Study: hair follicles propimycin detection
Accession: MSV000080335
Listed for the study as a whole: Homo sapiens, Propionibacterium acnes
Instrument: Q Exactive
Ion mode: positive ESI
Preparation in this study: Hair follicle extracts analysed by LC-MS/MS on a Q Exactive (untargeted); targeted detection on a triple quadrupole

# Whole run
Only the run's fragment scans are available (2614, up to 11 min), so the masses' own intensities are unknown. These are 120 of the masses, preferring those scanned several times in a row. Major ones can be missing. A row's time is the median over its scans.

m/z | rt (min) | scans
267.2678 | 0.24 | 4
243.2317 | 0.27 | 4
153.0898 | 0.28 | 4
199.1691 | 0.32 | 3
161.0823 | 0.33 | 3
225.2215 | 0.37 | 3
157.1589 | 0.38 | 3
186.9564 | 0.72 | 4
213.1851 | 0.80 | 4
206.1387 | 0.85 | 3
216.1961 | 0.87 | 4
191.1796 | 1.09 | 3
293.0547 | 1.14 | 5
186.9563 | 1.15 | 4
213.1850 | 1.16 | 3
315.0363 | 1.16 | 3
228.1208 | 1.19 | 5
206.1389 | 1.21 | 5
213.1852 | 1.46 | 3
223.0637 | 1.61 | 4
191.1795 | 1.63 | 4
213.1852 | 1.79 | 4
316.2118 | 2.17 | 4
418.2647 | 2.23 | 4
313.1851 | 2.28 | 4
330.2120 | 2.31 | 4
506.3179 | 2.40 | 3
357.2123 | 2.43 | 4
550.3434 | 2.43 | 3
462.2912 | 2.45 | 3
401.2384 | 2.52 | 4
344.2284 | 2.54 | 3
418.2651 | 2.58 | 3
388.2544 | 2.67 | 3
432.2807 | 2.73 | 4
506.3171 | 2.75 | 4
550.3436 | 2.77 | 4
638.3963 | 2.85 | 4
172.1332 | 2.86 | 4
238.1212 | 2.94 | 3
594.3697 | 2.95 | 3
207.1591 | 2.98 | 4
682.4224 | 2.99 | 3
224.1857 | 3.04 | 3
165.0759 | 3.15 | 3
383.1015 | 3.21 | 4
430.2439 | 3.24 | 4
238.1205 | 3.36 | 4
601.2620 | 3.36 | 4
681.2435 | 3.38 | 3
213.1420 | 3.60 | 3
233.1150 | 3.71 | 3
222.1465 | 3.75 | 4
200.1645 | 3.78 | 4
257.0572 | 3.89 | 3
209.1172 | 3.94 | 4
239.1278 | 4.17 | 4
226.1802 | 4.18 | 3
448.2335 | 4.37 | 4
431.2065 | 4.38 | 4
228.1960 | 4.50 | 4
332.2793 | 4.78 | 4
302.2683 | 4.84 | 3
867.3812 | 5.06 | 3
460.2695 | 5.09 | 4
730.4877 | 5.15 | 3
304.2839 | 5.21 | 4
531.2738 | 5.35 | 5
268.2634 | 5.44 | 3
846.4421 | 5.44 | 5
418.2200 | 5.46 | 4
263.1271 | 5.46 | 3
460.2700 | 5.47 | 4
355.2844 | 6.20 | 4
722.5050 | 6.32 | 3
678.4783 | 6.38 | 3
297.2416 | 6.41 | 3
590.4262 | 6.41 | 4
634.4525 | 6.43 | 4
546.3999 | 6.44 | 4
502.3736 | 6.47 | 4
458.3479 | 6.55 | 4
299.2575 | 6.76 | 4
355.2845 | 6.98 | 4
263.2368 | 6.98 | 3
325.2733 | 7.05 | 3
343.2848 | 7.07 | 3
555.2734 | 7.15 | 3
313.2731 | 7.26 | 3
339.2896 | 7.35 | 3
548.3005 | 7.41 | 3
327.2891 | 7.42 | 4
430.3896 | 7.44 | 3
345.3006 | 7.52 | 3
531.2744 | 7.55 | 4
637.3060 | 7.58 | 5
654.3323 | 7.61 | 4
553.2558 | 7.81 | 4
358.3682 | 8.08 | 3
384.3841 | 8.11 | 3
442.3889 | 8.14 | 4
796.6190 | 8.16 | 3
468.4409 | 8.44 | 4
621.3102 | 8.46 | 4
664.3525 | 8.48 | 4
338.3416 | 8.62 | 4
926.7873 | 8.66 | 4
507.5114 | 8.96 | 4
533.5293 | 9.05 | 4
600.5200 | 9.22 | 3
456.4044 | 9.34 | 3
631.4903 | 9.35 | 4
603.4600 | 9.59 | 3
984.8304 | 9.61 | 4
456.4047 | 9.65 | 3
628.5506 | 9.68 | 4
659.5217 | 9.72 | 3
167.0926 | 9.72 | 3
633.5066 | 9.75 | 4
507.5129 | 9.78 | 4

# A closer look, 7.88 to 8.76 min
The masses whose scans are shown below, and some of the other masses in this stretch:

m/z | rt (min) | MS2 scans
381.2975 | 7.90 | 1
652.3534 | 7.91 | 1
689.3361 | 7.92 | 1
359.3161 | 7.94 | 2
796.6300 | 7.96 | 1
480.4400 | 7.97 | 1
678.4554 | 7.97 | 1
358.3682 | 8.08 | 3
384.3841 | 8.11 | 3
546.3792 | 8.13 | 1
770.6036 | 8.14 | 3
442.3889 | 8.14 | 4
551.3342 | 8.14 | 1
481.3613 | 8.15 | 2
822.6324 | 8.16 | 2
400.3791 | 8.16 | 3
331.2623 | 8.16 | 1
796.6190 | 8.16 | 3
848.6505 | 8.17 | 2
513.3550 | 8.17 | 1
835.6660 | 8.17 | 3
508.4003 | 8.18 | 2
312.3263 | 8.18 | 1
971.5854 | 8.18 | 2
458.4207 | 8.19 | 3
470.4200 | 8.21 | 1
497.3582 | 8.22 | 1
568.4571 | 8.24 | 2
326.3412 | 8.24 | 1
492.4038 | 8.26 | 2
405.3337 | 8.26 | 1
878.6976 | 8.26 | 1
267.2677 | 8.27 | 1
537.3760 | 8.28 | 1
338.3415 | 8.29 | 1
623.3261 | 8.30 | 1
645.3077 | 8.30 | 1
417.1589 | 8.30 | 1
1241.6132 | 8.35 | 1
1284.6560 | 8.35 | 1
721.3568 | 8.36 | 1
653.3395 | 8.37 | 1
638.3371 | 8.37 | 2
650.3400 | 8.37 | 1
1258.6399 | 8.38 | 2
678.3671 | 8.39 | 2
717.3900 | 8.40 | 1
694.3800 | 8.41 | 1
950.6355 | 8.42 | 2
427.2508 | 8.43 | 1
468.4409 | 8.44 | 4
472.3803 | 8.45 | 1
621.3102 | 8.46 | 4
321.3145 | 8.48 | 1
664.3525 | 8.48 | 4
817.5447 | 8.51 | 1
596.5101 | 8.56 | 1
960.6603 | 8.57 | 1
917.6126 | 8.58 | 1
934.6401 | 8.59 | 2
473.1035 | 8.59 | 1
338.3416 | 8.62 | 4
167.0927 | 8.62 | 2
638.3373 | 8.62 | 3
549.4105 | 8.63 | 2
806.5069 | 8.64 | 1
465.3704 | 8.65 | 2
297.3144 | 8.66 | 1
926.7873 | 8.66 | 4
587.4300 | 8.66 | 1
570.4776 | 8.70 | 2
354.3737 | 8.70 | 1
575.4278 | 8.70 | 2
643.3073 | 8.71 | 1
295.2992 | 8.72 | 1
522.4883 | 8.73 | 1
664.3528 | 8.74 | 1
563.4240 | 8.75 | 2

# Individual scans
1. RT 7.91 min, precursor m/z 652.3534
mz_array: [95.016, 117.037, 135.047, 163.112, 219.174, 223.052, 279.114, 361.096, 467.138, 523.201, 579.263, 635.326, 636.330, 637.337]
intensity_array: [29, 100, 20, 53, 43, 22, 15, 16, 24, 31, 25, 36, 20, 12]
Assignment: Precursor loses NH3 to 635.326. Low-mass fragments fit 163.112 C11H15O+. Formula candidates: C34H54NO9S+ 0.13. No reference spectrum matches.

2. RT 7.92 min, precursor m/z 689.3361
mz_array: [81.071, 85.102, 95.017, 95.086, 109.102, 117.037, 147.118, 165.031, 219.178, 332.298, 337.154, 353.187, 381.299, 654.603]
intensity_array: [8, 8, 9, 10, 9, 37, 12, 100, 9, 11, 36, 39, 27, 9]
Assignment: Low-mass fragments fit 85.102 C6H13+, 81.071 C6H9+. No formula scored well. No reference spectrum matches.

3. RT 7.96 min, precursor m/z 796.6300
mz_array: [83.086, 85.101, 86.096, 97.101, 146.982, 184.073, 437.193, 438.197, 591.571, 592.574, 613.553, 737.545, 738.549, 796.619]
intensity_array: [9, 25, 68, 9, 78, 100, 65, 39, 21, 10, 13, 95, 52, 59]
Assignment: Low-mass fragments fit 97.101 C7H13+, 86.096 C5H12N+, 85.101 C6H13+, 83.086 C6H11+. No formula scored well. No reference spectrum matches.

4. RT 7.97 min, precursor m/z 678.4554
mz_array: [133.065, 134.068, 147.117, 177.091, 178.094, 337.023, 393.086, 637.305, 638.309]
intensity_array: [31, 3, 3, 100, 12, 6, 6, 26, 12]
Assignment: Ion formula probably C38H64NO9+. (p = 0.66).
Peak formulas, by exact mass:
- 133.065 = C9H9O+
- 177.091 = C11H13O2+

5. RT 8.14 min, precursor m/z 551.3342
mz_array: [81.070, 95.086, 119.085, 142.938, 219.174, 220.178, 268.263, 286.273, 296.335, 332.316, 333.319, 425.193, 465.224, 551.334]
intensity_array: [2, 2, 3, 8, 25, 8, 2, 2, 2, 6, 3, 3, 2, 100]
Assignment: Ion formula probably C32H48NaO6+. (p = 0.55).
Peak formulas, by exact mass:
- 81.070 = C6H9+
- 95.086 = C7H11+
- 119.085 = C9H11+
- 219.174 = C15H23O+
- 425.193 = C23H30NaO6+ (C9H18 lost)
- 465.224 = C26H34NaO6+ (C6H14 lost)
- 551.334 = C32H48NaO6+ (precursor)

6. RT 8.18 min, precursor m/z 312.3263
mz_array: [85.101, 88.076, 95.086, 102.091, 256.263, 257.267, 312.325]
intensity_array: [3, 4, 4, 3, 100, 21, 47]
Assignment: [M+H]+ of C20H41NO; a weak lead is N-ethyloctadecanamide, CCCCCCCCCCCCCCCCCC(=O)NCC or something close to it. (p = 0.52).
Peak formulas, by exact mass:
- 95.086 = C7H11+
- 256.263 = C16H34NO+ (C4H8 lost)
- 312.325 = C20H42NO+ (precursor)

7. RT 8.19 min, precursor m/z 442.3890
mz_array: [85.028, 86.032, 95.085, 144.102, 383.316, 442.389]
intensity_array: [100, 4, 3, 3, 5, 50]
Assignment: Fragments are those of a acylcarnitine. Mass fits CAR 19:0, C26H51NO4, as [M+H]+.
Peak formulas, by exact mass:
- 85.028 = C4H5O2+
- 383.316 = C23H43O4+ (C3H9N lost)
- 442.389 = C26H52NO4+ (precursor)

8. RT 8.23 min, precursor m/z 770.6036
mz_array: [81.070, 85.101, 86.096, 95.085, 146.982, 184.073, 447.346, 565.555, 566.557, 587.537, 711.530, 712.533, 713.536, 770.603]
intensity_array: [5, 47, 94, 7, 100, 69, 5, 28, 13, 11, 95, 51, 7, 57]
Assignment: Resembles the [M+Na]+ spectrum of PC 34:0 (m/z 784.5827); the precursor differs by +H2 -O. So [M+Na]+ of C42H86NO7P. The link is tentative.
Peak formulas, by exact mass:
- 81.070 = C6H9+
- 86.096 = C5H12N+
- 95.085 = C7H11+
- 146.982 = C2H5NaO4P+
- 565.555 = C37H73O3+
- 711.530 = C39H77NaO7P+ (C3H9N lost)
- 770.603 = C42H86NNaO7P+ (precursor)

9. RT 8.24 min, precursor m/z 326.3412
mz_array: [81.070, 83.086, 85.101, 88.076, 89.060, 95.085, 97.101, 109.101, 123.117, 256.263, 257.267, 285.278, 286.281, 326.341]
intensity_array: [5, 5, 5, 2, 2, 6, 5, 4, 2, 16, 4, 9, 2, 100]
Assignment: Ion C21H44NO+, likely [M+H]+ of C21H43NO; structure open. (p = 0.95).
Structure candidates for C21H43NO [M+H]+, most likely first:
- amylamine-C16:0, CCCCCCCCCCCCCCCC(=O)NCCCCC 0.21
- other 0.79
Peak formulas, by exact mass:
- 81.070 = C6H9+
- 83.086 = C6H11+
- 85.101 = C6H13+
- 88.076 = C4H10NO+
- 95.085 = C7H11+
- 97.101 = C7H13+
- 109.101 = C8H13+
- 256.263 = C16H34NO+ (C5H10 lost)
- 326.341 = C21H44NO+ (precursor)

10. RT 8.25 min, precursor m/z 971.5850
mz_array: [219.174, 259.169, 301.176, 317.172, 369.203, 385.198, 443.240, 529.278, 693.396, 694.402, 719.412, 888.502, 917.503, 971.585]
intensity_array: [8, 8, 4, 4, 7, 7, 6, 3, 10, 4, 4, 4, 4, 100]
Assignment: No formula scored well. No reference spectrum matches.

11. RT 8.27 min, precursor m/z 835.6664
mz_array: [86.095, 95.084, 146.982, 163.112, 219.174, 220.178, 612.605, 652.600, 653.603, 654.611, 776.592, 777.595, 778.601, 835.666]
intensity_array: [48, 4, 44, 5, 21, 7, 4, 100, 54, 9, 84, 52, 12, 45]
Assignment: Lipid SM 42:2;O2 (C47H93N2O6P, [M+Na]+); chains and positions are not fixed. (p = 0.98).
Peak formulas, by exact mass:
- 86.095 = C5H12N+
- 146.982 = C2H5NaO4P+
- 163.112 = C11H15O+
- 219.174 = C15H23O+
- 776.592 = C44H84NNaO6P+ (C3H9N lost)
- 835.666 = C47H93N2NaO6P+ (precursor)

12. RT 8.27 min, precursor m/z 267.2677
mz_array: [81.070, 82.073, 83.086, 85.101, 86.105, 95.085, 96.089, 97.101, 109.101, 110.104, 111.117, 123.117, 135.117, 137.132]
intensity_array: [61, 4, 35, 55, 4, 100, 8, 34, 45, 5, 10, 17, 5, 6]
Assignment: The ion is C18H35O+. (p = 1.00).
Peak formulas, by exact mass:
- 81.070 = C6H9+ (C12H26O lost)
- 83.086 = C6H11+ (C12H24O lost)
- 85.101 = C6H13+ (C12H22O lost)
- 95.085 = C7H11+ (C11H24O lost)
- 97.101 = C7H13+ (C11H22O lost)
- 109.101 = C8H13+ (C10H22O lost)
- 111.117 = C8H15+ (C10H20O lost)
- 135.117 = C10H15+
- 137.132 = C10H17+ (C8H18O lost)

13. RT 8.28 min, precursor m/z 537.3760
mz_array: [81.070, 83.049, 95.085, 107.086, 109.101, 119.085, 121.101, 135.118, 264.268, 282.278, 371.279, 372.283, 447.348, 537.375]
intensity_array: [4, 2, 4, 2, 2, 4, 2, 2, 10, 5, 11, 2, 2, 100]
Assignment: Low-mass fragments fit 119.085 C9H11+, 109.101 C8H13+, 107.086 C8H11+, 95.085 C7H11+, 83.049 C5H7O+, 81.070 C6H9+. No formula scored well. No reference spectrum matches.

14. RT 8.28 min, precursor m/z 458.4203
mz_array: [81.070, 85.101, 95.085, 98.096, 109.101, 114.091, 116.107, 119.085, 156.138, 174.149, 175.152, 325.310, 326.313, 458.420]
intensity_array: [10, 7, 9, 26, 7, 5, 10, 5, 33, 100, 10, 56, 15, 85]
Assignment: The ion is C27H56NO4+. (p = 0.97). Class: Fatty Acyls.
Peak formulas, by exact mass:
- 81.070 = C6H9+
- 85.101 = C6H13+
- 95.085 = C7H11+
- 98.096 = C6H12N+
- 109.101 = C8H13+
- 114.091 = C6H12NO+
- 116.107 = C6H14NO+
- 119.085 = C9H11+
- 156.138 = C9H18NO+
- 174.149 = C9H20NO2+
- 325.310 = C21H41O2+ (C6H15NO2 lost)
- 458.420 = C27H56NO4+ (precursor)

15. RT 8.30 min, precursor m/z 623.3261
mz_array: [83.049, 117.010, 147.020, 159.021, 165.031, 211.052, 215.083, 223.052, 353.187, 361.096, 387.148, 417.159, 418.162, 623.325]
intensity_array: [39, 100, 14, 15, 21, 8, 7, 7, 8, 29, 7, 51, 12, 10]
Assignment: Low-mass fragments fit 83.049 C5H7O+. No formula scored well. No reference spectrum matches.

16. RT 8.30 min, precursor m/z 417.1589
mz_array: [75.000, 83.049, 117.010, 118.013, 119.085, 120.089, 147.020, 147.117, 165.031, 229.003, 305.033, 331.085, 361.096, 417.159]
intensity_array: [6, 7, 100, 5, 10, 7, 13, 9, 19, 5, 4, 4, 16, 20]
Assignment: [M+H]+ of C19H30O6P2; a weak lead is CC(C)(C)c1ccc(OP2OCC3(COP(O)OC3)CO2)c(C(C)(C)C)c1 or something close to it. (p = 0.50).
Structure candidates for C19H30O6P2 [M+H]+, most likely first:
- CC(C)(C)c1ccc(OP2OCC3(COP(O)OC3)CO2)c(C(C)(C)C)c1 0.42
- CCCCOP1OCC2(CO1)COP(Oc1ccc(C(C)(C)C)cc1)OC2 (in silico) 0.03
- other 0.55
Peak formulas, by exact mass:
- 83.049 = C5H7O+
- 119.085 = C9H11+
- 147.020 = C5H8O3P+
- 147.117 = C11H15+
- 229.003 = C5H11O6P2+ (C14H20 lost)
- 361.096 = C15H23O6P2+ (C4H8 lost)
- 417.159 = C19H31O6P2+ (precursor)

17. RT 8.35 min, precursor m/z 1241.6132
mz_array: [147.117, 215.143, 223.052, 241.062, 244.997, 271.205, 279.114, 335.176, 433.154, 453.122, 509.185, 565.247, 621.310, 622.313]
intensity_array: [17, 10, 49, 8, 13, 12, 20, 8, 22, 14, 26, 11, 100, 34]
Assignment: Possibly a dimer of the ion at 621.310. Low-mass fragments fit 147.117 C11H15+. No formula scored well. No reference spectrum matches.

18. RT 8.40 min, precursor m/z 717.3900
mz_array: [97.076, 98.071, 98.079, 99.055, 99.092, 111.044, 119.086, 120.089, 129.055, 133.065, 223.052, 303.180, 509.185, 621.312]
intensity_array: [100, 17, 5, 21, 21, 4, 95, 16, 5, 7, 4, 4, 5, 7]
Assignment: Low-mass fragments fit 119.086 C9H11+, 99.092 C5H11N2+, 99.055 C4H7N2O+, 97.076 C5H9N2+. No formula scored well. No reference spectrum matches.

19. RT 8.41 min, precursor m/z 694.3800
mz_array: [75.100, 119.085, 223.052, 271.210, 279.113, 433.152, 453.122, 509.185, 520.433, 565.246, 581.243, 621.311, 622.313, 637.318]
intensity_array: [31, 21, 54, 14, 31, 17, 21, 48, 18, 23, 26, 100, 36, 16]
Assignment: Low-mass fragments fit 119.085 C9H11+. No formula scored well. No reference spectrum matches.

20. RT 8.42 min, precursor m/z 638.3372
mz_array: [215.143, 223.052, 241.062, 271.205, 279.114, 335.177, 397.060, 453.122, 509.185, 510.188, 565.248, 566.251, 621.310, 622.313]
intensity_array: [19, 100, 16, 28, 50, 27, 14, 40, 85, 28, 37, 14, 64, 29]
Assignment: [M+NH4]+ of C33H50O7P2; best candidate, uncertain: CC(C)(C)c1ccc(OP2OCC3(CO2)COP(=O)(Oc2ccc(C(C)(C)C)cc2C(C)(C)C)OC3)c(C(C)(C)C)c1. (p = 0.55).
Structure candidates for C33H50O7P2 [M+NH4]+, most likely first:
- CC(C)(C)c1ccc(OP2OCC3(CO2)COP(=O)(Oc2ccc(C(C)(C)C)cc2C(C)(C)C)OC3)c(C(C)(C)C)c1 0.55
- other 0.45
Peak formulas, by exact mass:
- 215.143 = C15H19O+
- 223.052 = C11H12O3P+
- 241.062 = C11H14O4P+
- 271.205 = C19H27O+
- 279.114 = C15H20O3P+
- 335.177 = C19H28O3P+
- 397.060 = C17H19O7P2+
- 453.122 = C21H27O7P2+ (C12H27N lost)
- 509.185 = C25H35O7P2+ (C8H19N lost)
- 565.248 = C29H43O7P2+ (C4H11N lost)
- 621.310 = C33H51O7P2+ (NH3 lost)

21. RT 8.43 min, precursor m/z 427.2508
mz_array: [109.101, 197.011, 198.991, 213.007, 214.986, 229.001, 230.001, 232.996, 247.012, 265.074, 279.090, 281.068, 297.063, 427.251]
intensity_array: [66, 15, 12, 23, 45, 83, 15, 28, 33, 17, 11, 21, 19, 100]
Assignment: Low-mass fragments fit 109.101 C8H13+. No formula scored well. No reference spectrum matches.

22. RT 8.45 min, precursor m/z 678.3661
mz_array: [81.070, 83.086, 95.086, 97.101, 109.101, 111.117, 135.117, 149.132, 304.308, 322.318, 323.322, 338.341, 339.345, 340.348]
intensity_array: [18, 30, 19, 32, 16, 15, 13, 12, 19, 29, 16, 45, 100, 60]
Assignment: Low-mass fragments fit 149.132 C11H17+, 135.117 C10H15+, 111.117 C8H15+, 109.101 C8H13+, 97.101 C7H13+, 95.086 C7H11+, 83.086 C6H11+, 81.070 C6H9+. No formula scored well. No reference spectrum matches.

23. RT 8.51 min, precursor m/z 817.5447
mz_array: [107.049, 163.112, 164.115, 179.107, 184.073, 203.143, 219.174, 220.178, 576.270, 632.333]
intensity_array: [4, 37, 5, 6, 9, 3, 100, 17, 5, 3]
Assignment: Ion formula probably C48H73N4O7+. (p = 0.67).
Structure candidates for C48H69N3O7 [M+NH4]+, most likely first:
- CC(C)(C)c1cc(Cn2c(=O)n(Cc3cc(C(C)(C)C)c(O)c(C(C)(C)C)c3)c(=O)n(Cc3cc(C(C)(C)C)c(O)c(C(C)(C)CO)c3)c2=O)cc(C(C)(C)C)c1O (in silico) 0.07
- CC(C)(C)c1cc(Cn2c(=O)n(Cc3cc(C(C)(C)C)c(O)c(C(C)(C)C)c3)c(=O)n(Cc3cc(C(C)(C)C)c(O)c(C(C)(C)C)c3O)c2=O)cc(C(C)(C)C)c1O (in silico) 0.05
- CC(C)(C)c1cc(Cn2c(=O)n(Cc3cc(C(C)(C)C)c(O)c(C(C)(C)C)c3)c(=O)n(C(O)c3cc(C(C)(C)C)c(O)c(C(C)(C)C)c3)c2=O)cc(C(C)(C)C)c1O (in silico) 0.04
- other 0.84
Peak formulas, by exact mass:
- 163.112 = C11H15O+
- 179.107 = C11H15O2+
- 219.174 = C15H23O+
- 576.270 = C32H38N3O7+

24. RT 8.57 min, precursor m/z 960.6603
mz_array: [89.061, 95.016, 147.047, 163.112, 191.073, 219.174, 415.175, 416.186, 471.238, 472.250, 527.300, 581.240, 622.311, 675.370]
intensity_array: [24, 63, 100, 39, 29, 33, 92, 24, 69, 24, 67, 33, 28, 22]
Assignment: No formula scored well. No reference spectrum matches.

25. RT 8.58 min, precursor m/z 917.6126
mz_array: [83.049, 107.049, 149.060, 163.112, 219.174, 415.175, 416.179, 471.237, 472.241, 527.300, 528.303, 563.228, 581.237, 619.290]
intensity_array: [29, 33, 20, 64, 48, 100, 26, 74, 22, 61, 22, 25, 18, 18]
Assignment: Likely CC(C)(C)c1cc(CCC(=O)OCC(CO)(COC(=O)CCc2cc(C(C)(C)C)c(O)c(C(C)(C)C)c2)COC(=O)CCc2cc(C(C)(C)C)c(O)c(C(C)(C)C)c2)cc(C(C)(C)C)c1O (C56H84O10, [M+H]+). (p = 0.73).
Structure candidates for C56H84O10 [M+H]+, most likely first:
- CC(C)(C)c1cc(CCC(=O)OCC(CO)(COC(=O)CCc2cc(C(C)(C)C)c(O)c(C(C)(C)C)c2)COC(=O)CCc2cc(C(C)(C)C)c(O)c(C(C)(C)C)c2)cc(C(C)(C)C)c1O 0.73
- other 0.27
Peak formulas, by exact mass:
- 83.049 = C5H7O+
- 107.049 = C7H7O+ hydroxybenzyl
- 149.060 = C9H9O2+
- 163.112 = C11H15O+
- 219.174 = C15H23O+ (piece *Cc1cc(C(C)(C)C)c(O)c(C(C)(C)C)c1)
- 415.175 = C23H27O7+
- 471.237 = C27H35O7+
- 527.300 = C31H43O7+
- 563.228 = C32H35O9+
- 581.237 = C32H37O10+
- 619.290 = C36H43O9+

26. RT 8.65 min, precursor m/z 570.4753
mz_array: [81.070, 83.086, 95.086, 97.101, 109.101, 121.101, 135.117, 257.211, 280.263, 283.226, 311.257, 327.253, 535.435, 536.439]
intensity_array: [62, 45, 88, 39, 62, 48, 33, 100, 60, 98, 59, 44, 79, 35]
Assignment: Ion formula probably C33H64NO6+. This ion alone may not settle the call. (p = 0.80).
Peak formulas, by exact mass:
- 81.070 = C6H9+
- 83.086 = C6H11+
- 95.086 = C7H11+
- 97.101 = C7H13+
- 109.101 = C8H13+
- 135.117 = C10H15+
- 257.211 = C15H29O3+
- 280.263 = C18H34NO+
- 283.226 = C17H31O3+
- 311.257 = C19H35O3+
- 327.253 = C19H35O4+
- 535.435 = C33H59O5+ (H2O + NH3 lost)

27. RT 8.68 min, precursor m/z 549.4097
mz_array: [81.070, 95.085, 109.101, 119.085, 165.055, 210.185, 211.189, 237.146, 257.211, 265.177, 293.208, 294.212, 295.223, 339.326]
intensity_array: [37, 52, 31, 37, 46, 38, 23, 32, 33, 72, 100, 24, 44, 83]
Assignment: Low-mass fragments fit 119.085 C9H11+, 109.101 C8H13+, 95.085 C7H11+, 81.070 C6H9+. Formula candidates: C28H57N2O8+ 0.15. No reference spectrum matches.

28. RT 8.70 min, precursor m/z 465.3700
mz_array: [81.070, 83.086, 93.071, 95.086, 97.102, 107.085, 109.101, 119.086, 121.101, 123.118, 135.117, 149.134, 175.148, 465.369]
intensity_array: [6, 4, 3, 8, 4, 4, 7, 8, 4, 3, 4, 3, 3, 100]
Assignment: Ion C30H50NaO2+, likely [M+Na]+ of C30H50O2; structure open. (p = 0.88). Class: Prenol lipids. This ion alone may not settle the call.
Peak formulas, by exact mass:
- 81.070 = C6H9+
- 83.086 = C6H11+
- 93.071 = C7H9+
- 95.086 = C7H11+
- 97.102 = C7H13+
- 107.085 = C8H11+
- 109.101 = C8H13+
- 119.086 = C9H11+
- 135.117 = C10H15+
- 175.148 = C13H19+
- 465.369 = C30H50NaO2+ (precursor)

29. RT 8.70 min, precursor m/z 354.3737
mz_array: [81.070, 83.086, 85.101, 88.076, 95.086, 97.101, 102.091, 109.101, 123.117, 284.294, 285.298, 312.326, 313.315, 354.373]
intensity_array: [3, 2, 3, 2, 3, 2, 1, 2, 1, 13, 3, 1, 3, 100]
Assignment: [M+H]+ of C23H47NO; probably amylamine-C18:0, CCCCCCCCCCCCCCCCCC(=O)NCCCCC or a near isomer. (p = 0.81). Class: Fatty Acyls.
Structure candidates for C23H47NO [M+H]+, most likely first:
- amylamine-C18:0, CCCCCCCCCCCCCCCCCC(=O)NCCCCC 0.05
- CCCCCCCCCCCCCCCCCC(=O)NCC(C)CC (in silico) 0.05
- N-(3-methylbutyl)octadecanamide, CCCCCCCCCCCCCCCCCC(=O)NCCC(C)C 0.04
- other 0.86
Peak formulas, by exact mass:
- 81.070 = C6H9+
- 83.086 = C6H11+
- 85.101 = C6H13+
- 88.076 = C4H10NO+
- 95.086 = C7H11+
- 97.101 = C7H13+
- 102.091 = C5H12NO+
- 109.101 = C8H13+
- 284.294 = C18H38NO+ (C5H10 lost)
- 312.326 = C20H42NO+ (C3H6 lost)
- 354.373 = C23H48NO+ (precursor)

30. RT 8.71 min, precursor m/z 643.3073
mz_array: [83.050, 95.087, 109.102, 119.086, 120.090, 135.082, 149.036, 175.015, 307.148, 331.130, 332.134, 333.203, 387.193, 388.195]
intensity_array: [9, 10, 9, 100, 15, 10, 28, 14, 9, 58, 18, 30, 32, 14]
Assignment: Low-mass fragments fit 119.086 C9H11+, 83.050 C5H7O+. No formula scored well. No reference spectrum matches.

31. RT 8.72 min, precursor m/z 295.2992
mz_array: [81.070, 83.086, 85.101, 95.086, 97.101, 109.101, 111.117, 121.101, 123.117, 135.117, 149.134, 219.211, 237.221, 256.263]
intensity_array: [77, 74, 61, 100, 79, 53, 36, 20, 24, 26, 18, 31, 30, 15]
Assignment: Ion C20H39O+, likely [M+H]+ of C20H38O; structure open. (p = 0.71).
Peak formulas, by exact mass:
- 81.070 = C6H9+
- 83.086 = C6H11+
- 85.101 = C6H13+
- 95.086 = C7H11+
- 97.101 = C7H13+ (C13H26O lost)
- 109.101 = C8H13+ (C12H26O lost)
- 111.117 = C8H15+ (C12H24O lost)
- 135.117 = C10H15+
- 237.221 = C16H29O+ (C4H10 lost)

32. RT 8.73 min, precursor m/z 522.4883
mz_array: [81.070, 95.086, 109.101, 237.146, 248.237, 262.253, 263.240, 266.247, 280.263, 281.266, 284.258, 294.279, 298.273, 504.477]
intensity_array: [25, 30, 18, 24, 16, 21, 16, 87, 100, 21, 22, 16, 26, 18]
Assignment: The ion is C33H64NO3+. (p = 0.96).
Peak formulas, by exact mass:
- 81.070 = C6H9+
- 95.086 = C7H11+
- 109.101 = C8H13+
- 248.237 = C17H30N+
- 262.253 = C18H32N+
- 266.247 = C17H32NO+
- 280.263 = C18H34NO+
- 284.258 = C17H34NO2+
- 294.279 = C19H36NO+
- 298.273 = C18H36NO2+
- 504.477 = C33H62NO2+ (H2O lost)

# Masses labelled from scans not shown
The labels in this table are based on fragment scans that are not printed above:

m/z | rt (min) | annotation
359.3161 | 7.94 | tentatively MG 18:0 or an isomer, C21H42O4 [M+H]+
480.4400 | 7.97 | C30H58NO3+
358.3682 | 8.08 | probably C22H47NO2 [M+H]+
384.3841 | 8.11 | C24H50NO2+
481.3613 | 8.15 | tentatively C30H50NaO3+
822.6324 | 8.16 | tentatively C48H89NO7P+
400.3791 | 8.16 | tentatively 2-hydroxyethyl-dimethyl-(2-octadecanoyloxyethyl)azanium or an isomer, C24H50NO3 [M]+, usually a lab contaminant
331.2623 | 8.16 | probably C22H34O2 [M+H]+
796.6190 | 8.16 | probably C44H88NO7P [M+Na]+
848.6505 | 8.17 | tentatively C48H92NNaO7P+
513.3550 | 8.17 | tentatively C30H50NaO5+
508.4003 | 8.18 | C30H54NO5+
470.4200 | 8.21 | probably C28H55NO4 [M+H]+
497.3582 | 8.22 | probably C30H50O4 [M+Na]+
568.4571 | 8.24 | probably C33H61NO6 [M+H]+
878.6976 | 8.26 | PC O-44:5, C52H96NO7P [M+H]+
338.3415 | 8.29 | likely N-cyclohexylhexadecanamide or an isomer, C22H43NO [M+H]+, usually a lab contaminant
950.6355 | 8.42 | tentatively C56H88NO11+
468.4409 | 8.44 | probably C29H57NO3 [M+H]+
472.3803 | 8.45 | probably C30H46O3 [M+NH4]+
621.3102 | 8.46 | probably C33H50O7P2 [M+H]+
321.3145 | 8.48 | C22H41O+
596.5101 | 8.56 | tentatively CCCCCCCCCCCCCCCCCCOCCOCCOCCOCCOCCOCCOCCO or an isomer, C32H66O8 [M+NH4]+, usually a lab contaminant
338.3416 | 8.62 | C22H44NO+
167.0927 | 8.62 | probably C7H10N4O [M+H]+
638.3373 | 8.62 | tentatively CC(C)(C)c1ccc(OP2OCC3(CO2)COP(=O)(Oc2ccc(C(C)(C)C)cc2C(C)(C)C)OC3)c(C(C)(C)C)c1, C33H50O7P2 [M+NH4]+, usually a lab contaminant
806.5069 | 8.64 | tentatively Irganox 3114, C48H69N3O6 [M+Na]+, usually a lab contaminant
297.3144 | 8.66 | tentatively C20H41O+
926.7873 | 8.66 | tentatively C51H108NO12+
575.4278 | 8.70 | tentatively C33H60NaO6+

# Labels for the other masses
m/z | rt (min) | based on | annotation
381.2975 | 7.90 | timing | probably [M+Na]+ of the molecule that gives 359.3161 (tentatively MG 18:0 or an isomer)
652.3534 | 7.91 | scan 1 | not assigned
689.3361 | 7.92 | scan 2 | not assigned
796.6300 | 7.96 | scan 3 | not assigned
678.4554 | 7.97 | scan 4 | tentatively C38H64NO9+
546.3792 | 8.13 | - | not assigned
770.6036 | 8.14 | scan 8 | probably C42H86NO7P [M+Na]+
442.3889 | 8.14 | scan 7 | CAR 19:0, C26H51NO4 [M+H]+
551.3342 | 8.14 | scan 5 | tentatively C32H48NaO6+
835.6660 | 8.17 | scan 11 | SM 42:2;O2, C47H93N2O6P [M+Na]+
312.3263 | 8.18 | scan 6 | tentatively N-ethyloctadecanamide or an isomer, C20H41NO [M+H]+, usually a lab contaminant
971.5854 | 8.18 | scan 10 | not assigned
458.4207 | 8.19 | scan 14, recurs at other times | C27H56NO4+ (perhaps background, or a peak's tail)
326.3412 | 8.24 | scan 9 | probably C21H43NO [M+H]+
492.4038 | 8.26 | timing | probably [M+Na]+ of the molecule that gives 470.4200 (C28H55NO4)
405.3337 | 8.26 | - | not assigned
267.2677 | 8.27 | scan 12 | C18H35O+
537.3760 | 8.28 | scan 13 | not assigned
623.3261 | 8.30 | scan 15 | not assigned
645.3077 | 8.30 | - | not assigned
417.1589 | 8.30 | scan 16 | tentatively CC(C)(C)c1ccc(OP2OCC3(COP(O)OC3)CO2)c(C(C)(C)C)c1 or an isomer, C19H30O6P2 [M+H]+, usually a lab contaminant
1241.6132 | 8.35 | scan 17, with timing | probably [2M+H]+ of the molecule that gives 638.3371 (C33H50O7P2), usually a lab contaminant
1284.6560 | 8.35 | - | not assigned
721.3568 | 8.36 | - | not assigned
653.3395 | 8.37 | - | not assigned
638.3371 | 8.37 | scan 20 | tentatively CC(C)(C)c1ccc(OP2OCC3(CO2)COP(=O)(Oc2ccc(C(C)(C)C)cc2C(C)(C)C)OC3)c(C(C)(C)C)c1, C33H50O7P2 [M+NH4]+, usually a lab contaminant
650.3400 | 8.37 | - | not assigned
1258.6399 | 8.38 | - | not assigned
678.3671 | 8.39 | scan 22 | not assigned
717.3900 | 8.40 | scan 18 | not assigned
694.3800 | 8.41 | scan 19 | not assigned
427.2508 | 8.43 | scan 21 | not assigned
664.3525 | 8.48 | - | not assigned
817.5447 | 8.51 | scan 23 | tentatively C48H73N4O7+
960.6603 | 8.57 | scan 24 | not assigned
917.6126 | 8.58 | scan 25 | likely CC(C)(C)c1cc(CCC(=O)OCC(CO)(COC(=O)CCc2cc(C(C)(C)C)c(O)c(C(C)(C)C)c2)COC(=O)CCc2cc(C(C)(C)C)c(O)c(C(C)(C)C)c2)cc(C(C)(C)C)c1O, C56H84O10 [M+H]+, usually a lab contaminant
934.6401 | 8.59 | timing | probably [M+NH4]+ of the molecule that gives 917.6126 (C56H84O10), usually a lab contaminant
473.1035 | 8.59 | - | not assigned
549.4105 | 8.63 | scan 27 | not assigned
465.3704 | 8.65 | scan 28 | probably C30H50O2 [M+Na]+
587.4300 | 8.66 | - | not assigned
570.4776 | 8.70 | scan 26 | tentatively C33H64NO6+
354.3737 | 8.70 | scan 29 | likely amylamine-C18:0 or an isomer, C23H47NO [M+H]+
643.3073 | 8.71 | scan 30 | not assigned
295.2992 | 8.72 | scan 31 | probably C20H38O [M+H]+
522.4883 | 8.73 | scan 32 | C33H64NO3+
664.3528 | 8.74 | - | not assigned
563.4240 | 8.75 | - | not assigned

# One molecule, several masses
- At 7.94 min, 2 masses probably come from one molecule, tentatively MG 18:0 or an isomer (C21H42O4): 359.3161 [M+H]+ and 381.2975 [M+Na]+.
- At 8.21 min, 2 masses probably come from one molecule, C28H55NO4: 470.4200 [M+H]+ and 492.4038 [M+Na]+.
- At 8.37 min, 2 masses probably come from one molecule, tentatively CC(C)(C)c1ccc(OP2OCC3(CO2)COP(=O)(Oc2ccc(C(C)(C)C)cc2C(C)(C)C)OC3)c(C(C)(C)C)c1 (C33H50O7P2), usually a lab contaminant: 638.3371 [M+NH4]+ and 1241.6132 [2M+H]+.
- At 8.58 min, 2 masses probably come from one molecule, likely CC(C)(C)c1cc(CCC(=O)OCC(CO)(COC(=O)CCc2cc(C(C)(C)C)c(O)c(C(C)(C)C)c2)COC(=O)CCc2cc(C(C)(C)C)c(O)c(C(C)(C)C)c2)cc(C(C)(C)C)c1O (C56H84O10), usually a lab contaminant: 917.6126 [M+H]+ and 934.6401 [M+NH4]+.